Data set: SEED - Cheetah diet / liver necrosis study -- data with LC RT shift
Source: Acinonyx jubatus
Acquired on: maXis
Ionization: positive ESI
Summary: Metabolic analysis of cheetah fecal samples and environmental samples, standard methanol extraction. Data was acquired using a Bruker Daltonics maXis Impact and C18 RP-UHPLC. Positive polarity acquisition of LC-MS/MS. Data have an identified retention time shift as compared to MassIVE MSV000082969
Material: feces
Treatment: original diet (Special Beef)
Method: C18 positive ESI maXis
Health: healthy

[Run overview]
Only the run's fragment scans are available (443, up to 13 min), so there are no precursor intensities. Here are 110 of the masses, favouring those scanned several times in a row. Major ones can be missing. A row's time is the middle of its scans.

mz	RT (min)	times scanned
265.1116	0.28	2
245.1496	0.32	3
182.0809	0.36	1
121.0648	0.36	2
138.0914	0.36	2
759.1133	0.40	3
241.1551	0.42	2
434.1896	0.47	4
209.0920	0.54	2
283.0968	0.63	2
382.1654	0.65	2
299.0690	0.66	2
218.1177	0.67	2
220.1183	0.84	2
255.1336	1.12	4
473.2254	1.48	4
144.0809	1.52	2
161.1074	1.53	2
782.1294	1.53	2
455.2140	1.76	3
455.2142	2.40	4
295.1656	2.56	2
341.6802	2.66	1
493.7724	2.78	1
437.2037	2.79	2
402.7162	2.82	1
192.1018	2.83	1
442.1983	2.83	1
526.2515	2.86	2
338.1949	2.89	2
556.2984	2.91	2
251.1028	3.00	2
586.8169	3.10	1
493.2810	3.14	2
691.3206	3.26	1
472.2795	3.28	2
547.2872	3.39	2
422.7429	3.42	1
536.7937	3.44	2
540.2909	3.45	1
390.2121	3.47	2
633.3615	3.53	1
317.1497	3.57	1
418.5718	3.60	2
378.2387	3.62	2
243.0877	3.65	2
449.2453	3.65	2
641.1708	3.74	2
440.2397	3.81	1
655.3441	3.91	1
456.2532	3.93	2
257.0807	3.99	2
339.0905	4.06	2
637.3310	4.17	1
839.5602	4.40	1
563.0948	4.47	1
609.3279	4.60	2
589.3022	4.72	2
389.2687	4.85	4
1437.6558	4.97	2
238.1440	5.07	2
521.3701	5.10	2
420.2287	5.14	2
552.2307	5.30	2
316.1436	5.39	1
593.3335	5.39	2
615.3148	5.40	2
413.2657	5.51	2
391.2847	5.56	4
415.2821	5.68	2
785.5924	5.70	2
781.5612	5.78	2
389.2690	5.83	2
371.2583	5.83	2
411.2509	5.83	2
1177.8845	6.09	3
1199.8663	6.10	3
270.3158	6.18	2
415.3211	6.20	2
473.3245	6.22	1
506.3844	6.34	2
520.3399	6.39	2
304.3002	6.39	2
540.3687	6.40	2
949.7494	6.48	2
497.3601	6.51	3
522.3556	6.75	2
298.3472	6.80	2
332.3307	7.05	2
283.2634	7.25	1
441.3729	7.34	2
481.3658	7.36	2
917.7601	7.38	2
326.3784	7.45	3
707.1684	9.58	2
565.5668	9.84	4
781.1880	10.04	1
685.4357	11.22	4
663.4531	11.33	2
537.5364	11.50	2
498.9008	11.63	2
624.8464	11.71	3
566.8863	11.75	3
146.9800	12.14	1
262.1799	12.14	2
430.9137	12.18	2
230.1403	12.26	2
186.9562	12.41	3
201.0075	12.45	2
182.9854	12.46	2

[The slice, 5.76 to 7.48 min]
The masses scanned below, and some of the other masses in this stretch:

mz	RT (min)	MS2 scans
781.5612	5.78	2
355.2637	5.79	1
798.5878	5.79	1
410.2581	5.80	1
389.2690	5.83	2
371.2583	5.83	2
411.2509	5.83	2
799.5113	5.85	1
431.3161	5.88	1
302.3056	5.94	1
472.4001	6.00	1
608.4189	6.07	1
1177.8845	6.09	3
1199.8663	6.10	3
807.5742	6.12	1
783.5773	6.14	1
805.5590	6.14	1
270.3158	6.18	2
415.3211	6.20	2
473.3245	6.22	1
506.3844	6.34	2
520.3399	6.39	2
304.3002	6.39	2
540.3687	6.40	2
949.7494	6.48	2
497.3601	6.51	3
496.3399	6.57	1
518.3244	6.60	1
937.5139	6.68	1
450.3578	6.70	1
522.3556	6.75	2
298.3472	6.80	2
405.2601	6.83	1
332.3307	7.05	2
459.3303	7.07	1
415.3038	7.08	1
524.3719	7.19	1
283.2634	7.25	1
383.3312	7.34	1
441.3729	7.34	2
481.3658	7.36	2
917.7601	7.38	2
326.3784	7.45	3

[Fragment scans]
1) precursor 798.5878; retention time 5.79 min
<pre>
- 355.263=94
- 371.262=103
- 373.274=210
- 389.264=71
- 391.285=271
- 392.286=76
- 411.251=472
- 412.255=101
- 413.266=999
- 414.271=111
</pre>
The ion is C48H80NO8+. This ion alone may not settle the call.

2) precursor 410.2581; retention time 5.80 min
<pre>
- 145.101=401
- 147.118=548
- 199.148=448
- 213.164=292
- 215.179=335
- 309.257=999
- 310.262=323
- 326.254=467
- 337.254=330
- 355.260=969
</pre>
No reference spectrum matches. No formula scored well. By mass alone: 145.101 C11H13+.

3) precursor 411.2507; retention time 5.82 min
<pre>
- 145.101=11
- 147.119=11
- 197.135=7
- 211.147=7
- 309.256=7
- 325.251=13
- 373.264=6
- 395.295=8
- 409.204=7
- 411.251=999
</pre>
Tentative composition C24H36NaO4+.

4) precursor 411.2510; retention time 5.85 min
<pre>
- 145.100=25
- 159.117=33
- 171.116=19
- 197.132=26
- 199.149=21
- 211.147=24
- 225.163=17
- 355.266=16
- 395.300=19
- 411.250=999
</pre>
Tentative composition C24H36NaO4+. Confidence 0.77.
Possible structures for C24H36O4 [M+Na]+ (probability):
Methandriol diacetate, CC(=O)OC1CCC2(C)C(=CCC3C2CCC2(C)C3CCC2(C)OC(C)=O)C1 0.13
C=CC1(C)CCC2C(=CCC3C(C)(COC(C)=O)CC(OC(C)=O)CC23C)C1 0.06
CC(CCC(=O)O)C1CCC2C3=CCC4CC(O)CCC4(C)C3=CC(O)C21C 0.04
not listed 0.77
Assigned peaks:
m/z 159.117 C12H15+
m/z 171.116 C13H15+
m/z 197.132 C15H17+
m/z 199.149 C15H19+
m/z 225.163 C17H21+
m/z 411.250 C24H36NaO4+ precursor

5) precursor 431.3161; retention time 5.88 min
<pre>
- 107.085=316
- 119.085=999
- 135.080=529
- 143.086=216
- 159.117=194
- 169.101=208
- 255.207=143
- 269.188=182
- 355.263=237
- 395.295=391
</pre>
The ion is C27H43O4+. This scan alone may not settle the call. Confidence 0.97.
Assigned peaks:
m/z 107.085 C8H11+
m/z 119.085 C9H11+
m/z 135.080 C9H11O+
m/z 143.086 C11H11+
m/z 159.117 C12H15+
m/z 169.101 C13H13+
m/z 355.263 C24H35O2+ (loss of C3H8O2)
m/z 395.295 C27H39O2+ (loss of 2 H2O)

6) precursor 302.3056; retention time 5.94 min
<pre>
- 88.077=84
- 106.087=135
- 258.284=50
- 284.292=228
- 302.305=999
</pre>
The ion is C18H40NO2+. This scan alone may not settle the call.

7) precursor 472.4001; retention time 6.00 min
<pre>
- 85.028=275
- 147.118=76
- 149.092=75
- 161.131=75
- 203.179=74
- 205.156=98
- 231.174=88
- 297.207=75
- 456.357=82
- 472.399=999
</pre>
Tentative composition C27H54NO5+. This scan alone may not settle the call.

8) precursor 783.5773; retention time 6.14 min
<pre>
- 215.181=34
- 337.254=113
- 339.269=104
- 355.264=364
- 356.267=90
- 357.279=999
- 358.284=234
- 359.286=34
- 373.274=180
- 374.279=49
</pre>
Tentatively CC(CCC(=O)O)C1CCC2C3C(O)CC4CC(OC(=O)CCC(C)C5CCC6C7C(O)CC8CC(O)CCC8(C)C7CC(O)C56C)CCC4(C)C3CCC12C or a related isomer (C48H78O8, [M+H]+). Confidence 0.52.
Possible structures for C48H78O8 [M+H]+ (probability):
CC(CCC(=O)O)C1CCC2C3C(O)CC4CC(OC(=O)CCC(C)C5CCC6C7C(O)CC8CC(O)CCC8(C)C7CC(O)C56C)CCC4(C)C3CCC12C 0.38
CC(CCC(=O)OC1CCC2(C)C(C1)CC(O)C1C2CC(O)C2(C)C(C(C)CCC(=O)O)CCC12)C1CCC2C3CCC4CC(O)CCC4(C)C3CC(O)C12C 0.10
CC(CCC(=O)OC1CCC2(C)C(C1)CC(O)C1C2CC(O)C2(C)C(C(C)CCC(=O)O)CCC12)C1CCC2C3C(O)CC4CC(O)CCC4(C)C3CCC12C 0.07
not listed 0.45
Assigned peaks:
m/z 337.254 C24H33O+
m/z 339.269 C24H35O+
m/z 355.264 C24H35O2+
m/z 357.279 C24H37O2+
m/z 373.274 C24H37O3+

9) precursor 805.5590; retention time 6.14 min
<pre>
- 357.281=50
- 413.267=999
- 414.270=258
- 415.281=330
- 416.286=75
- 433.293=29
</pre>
Elutes with scan 8, and together they fit one molecule, C48H78O8, as [M+H]+ there and [M+Na]+ here. Tentatively CC(CCC(=O)O)C1CCC2C3C(O)CC4CC(OC(=O)CCC(C)C5CCC6C7C(O)CC8CC(O)CCC8(C)C7CC(O)C56C)CCC4(C)C3CCC12C or a related isomer (C48H78O8, [M+Na]+). This ion alone may not settle the call. Confidence 0.51.
Assigned peaks:
m/z 415.281 C24H40NaO4+

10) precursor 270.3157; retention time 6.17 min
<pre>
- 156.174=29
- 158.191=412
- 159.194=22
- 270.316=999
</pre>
Likely Dimethyldioctylammonium, CCCCCCCC[N+](C)(C)CCCCCCCC (C18H40N, [M]+). Confidence 0.83. Likely class: Organonitrogen compounds.
Possible structures for C18H40N [M]+ (probability):
Dimethyldioctylammonium, CCCCCCCC[N+](C)(C)CCCCCCCC 0.83
not listed 0.17
Assigned peaks:
m/z 156.174 C10H22N+
m/z 158.191 C10H24N+
m/z 270.316 C18H40N+ precursor

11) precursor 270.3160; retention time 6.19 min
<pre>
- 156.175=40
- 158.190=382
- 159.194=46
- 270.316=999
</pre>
Likely Dimethyldioctylammonium, CCCCCCCC[N+](C)(C)CCCCCCCC (C18H40N, [M]+). Confidence 0.83. Likely class: Organonitrogen compounds.
Possible structures for C18H40N [M]+ (probability):
Dimethyldioctylammonium, CCCCCCCC[N+](C)(C)CCCCCCCC 0.83
not listed 0.17
Assigned peaks:
m/z 156.175 C10H22N+
m/z 158.190 C10H24N+
m/z 270.316 C18H40N+ precursor

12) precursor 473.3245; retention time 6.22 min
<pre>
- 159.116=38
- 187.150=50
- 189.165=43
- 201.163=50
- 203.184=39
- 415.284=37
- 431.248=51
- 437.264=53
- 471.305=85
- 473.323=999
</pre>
Tentative composition C27H46NaO5+. This scan alone may not settle the call.

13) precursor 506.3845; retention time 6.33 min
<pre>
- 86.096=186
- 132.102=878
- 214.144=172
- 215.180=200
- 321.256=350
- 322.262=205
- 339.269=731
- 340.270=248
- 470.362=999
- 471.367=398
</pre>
Likely leucinodeoxycholic acid, CC(C)CC(NC(=O)CCC(C)C1CCC2C3CCC4CC(O)CCC4(C)C3CC(O)C12C)C(=O)O or a close isomer (C30H51NO5, [M+H]+). Confidence 0.75.
Assigned peaks:
m/z 86.096 C5H12N+
m/z 132.102 C6H14NO2+
m/z 214.144 C11H20NO3+
m/z 215.180 C16H23+
m/z 470.362 C30H48NO3+ (loss of 2 H2O)

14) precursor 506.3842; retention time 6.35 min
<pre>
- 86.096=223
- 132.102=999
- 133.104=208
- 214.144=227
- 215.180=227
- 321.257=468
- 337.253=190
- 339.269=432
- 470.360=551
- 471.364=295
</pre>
Likely leucinodeoxycholic acid, CC(C)CC(NC(=O)CCC(C)C1CCC2C3CCC4CC(O)CCC4(C)C3CC(O)C12C)C(=O)O or a close isomer (C30H51NO5, [M+H]+).

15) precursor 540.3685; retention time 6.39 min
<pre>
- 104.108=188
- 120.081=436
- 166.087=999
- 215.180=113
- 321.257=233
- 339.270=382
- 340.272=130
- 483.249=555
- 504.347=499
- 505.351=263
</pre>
Likely Phe-DCA, CC(CCC(=O)NC(Cc1ccccc1)C(=O)O)C1CCC2C3CCC4CC(O)CCC4(C)C3CC(O)C12C or a close isomer (C33H49NO5, [M+H]+). Confidence 0.87.
Possible structures for C33H49NO5 [M+H]+ (probability):
Phe-DCA, CC(CCC(=O)NC(Cc1ccccc1)C(=O)O)C1CCC2C3CCC4CC(O)CCC4(C)C3CC(O)C12C 0.17
not listed 0.83
Assigned peaks:
m/z 120.081 C8H10N+
m/z 166.087 C9H12NO2+
m/z 321.257 C24H33+
m/z 339.270 C24H35O+
m/z 504.347 C33H46NO3+ (loss of 2 H2O)

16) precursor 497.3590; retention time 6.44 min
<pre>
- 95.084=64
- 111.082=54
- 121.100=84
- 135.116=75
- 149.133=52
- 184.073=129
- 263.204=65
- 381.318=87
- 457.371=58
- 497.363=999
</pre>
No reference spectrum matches. No formula scored well. By mass alone: 149.133 C11H17+.

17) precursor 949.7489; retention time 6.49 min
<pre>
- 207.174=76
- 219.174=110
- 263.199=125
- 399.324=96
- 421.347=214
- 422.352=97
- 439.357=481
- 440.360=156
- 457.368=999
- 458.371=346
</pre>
Tentative composition C60H101O8+. Confidence 0.75.
Assigned peaks:
m/z 207.174 C14H23O+
m/z 219.174 C15H23O+
m/z 399.324 C27H43O2+
m/z 421.347 C30H45O+
m/z 439.357 C30H47O2+
m/z 457.368 C30H49O3+

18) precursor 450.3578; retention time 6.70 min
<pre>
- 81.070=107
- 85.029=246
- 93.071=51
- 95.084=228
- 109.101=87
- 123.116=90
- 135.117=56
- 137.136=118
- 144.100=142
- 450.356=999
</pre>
The ion is C27H48NO4+. This scan alone may not settle the call.

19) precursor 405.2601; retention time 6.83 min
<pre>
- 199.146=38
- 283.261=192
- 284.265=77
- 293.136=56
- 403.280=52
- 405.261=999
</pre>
Tentative composition C22H38NaO5+. This scan alone may not settle the call.

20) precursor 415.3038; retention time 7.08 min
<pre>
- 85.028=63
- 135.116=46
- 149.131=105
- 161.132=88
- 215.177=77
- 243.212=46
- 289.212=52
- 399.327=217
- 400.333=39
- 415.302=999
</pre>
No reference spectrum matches. No formula scored well. By mass alone: 161.132 C12H17+, 135.116 C10H15+, 85.028 C4H5O2+.

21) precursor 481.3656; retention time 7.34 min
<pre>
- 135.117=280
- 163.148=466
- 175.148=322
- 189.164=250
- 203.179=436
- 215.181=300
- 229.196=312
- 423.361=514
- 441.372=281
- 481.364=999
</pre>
C30H50NaO3+; most likely C30H50O3 as [M+Na]+. No structure assigned. Confidence 0.87.
Assigned peaks:
m/z 135.117 C10H15+
m/z 163.148 C12H19+
m/z 175.148 C13H19+
m/z 189.164 C14H21+
m/z 203.179 C15H23+
m/z 229.196 C17H25+
m/z 481.364 C30H50NaO3+ precursor

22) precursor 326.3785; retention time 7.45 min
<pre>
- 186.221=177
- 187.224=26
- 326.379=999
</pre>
Didecyl-dimethylammonium, CCCCCCCCCC[N+](C)(C)CCCCCCCCCC or a close isomer (C22H48N, [M]+). Confidence 0.96. Likely class: Organonitrogen compounds.
Assigned peaks:
m/z 186.221 C12H28N+
m/z 326.379 C22H48N+ precursor

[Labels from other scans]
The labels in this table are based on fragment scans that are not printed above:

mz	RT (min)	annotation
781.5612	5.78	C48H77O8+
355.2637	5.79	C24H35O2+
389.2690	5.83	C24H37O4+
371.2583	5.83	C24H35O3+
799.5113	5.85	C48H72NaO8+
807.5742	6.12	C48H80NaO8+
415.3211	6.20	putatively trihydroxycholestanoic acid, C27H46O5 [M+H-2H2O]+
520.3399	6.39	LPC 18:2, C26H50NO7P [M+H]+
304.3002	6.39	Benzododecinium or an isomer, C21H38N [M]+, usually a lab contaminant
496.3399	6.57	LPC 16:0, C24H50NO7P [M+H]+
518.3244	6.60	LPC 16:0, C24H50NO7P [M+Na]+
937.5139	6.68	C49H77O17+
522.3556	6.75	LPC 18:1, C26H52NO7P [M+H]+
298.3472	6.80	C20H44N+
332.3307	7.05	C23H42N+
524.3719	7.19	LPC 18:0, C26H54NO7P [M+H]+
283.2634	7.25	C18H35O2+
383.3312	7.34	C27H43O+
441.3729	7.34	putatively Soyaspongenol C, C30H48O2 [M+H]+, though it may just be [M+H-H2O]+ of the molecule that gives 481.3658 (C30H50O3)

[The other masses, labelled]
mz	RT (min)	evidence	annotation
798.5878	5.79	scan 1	probably C48H80NO8+
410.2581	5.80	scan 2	not assigned
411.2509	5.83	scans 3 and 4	tentatively C24H36NaO4+
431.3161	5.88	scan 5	probably C27H43O4+
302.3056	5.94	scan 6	probably C18H40NO2+
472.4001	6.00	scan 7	tentatively C27H54NO5+
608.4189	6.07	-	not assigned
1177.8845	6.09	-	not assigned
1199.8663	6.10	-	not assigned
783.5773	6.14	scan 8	tentatively CC(CCC(=O)O)C1CCC2C3C(O)CC4CC(OC(=O)CCC(C)C5CCC6C7C(O)CC8CC(O)CCC8(C)C7CC(O)C56C)CCC4(C)C3CCC12C or an isomer, C48H78O8 [M+H]+
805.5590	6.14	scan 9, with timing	probably [M+Na]+ of the molecule that gives 783.5773 (C48H78O8)
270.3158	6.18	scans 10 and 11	likely Dimethyldioctylammonium, C18H40N [M]+, usually a lab contaminant
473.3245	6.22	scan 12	tentatively C27H46NaO5+
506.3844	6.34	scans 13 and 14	likely leucinodeoxycholic acid or an isomer, C30H51NO5 [M+H]+
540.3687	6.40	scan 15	likely Phe-DCA or an isomer, C33H49NO5 [M+H]+
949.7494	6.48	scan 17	tentatively C60H101O8+
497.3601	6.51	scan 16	not assigned
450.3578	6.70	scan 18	probably C27H48NO4+
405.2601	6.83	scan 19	tentatively C22H38NaO5+
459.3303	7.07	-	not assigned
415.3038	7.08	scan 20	not assigned
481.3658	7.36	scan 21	probably C30H50O3 [M+Na]+
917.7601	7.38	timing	probably [2M+H]+ of the molecule that gives 481.3658 (C30H50O3)
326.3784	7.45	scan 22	Didecyl-dimethylammonium or an isomer, C22H48N [M]+, usually a lab contaminant

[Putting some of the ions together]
- At 6.14 min, 2 masses probably come from one molecule, tentatively CC(CCC(=O)O)C1CCC2C3C(O)CC4CC(OC(=O)CCC(C)C5CCC6C7C(O)CC8CC(O)CCC8(C)C7CC(O)C56C)CCC4(C)C3CCC12C or an isomer (C48H78O8): 783.5773 [M+H]+ and 805.5590 [M+Na]+.
- At 7.36 min, 2 masses probably come from one molecule, C30H50O3: 481.3658 [M+Na]+ and 917.7601 [2M+H]+.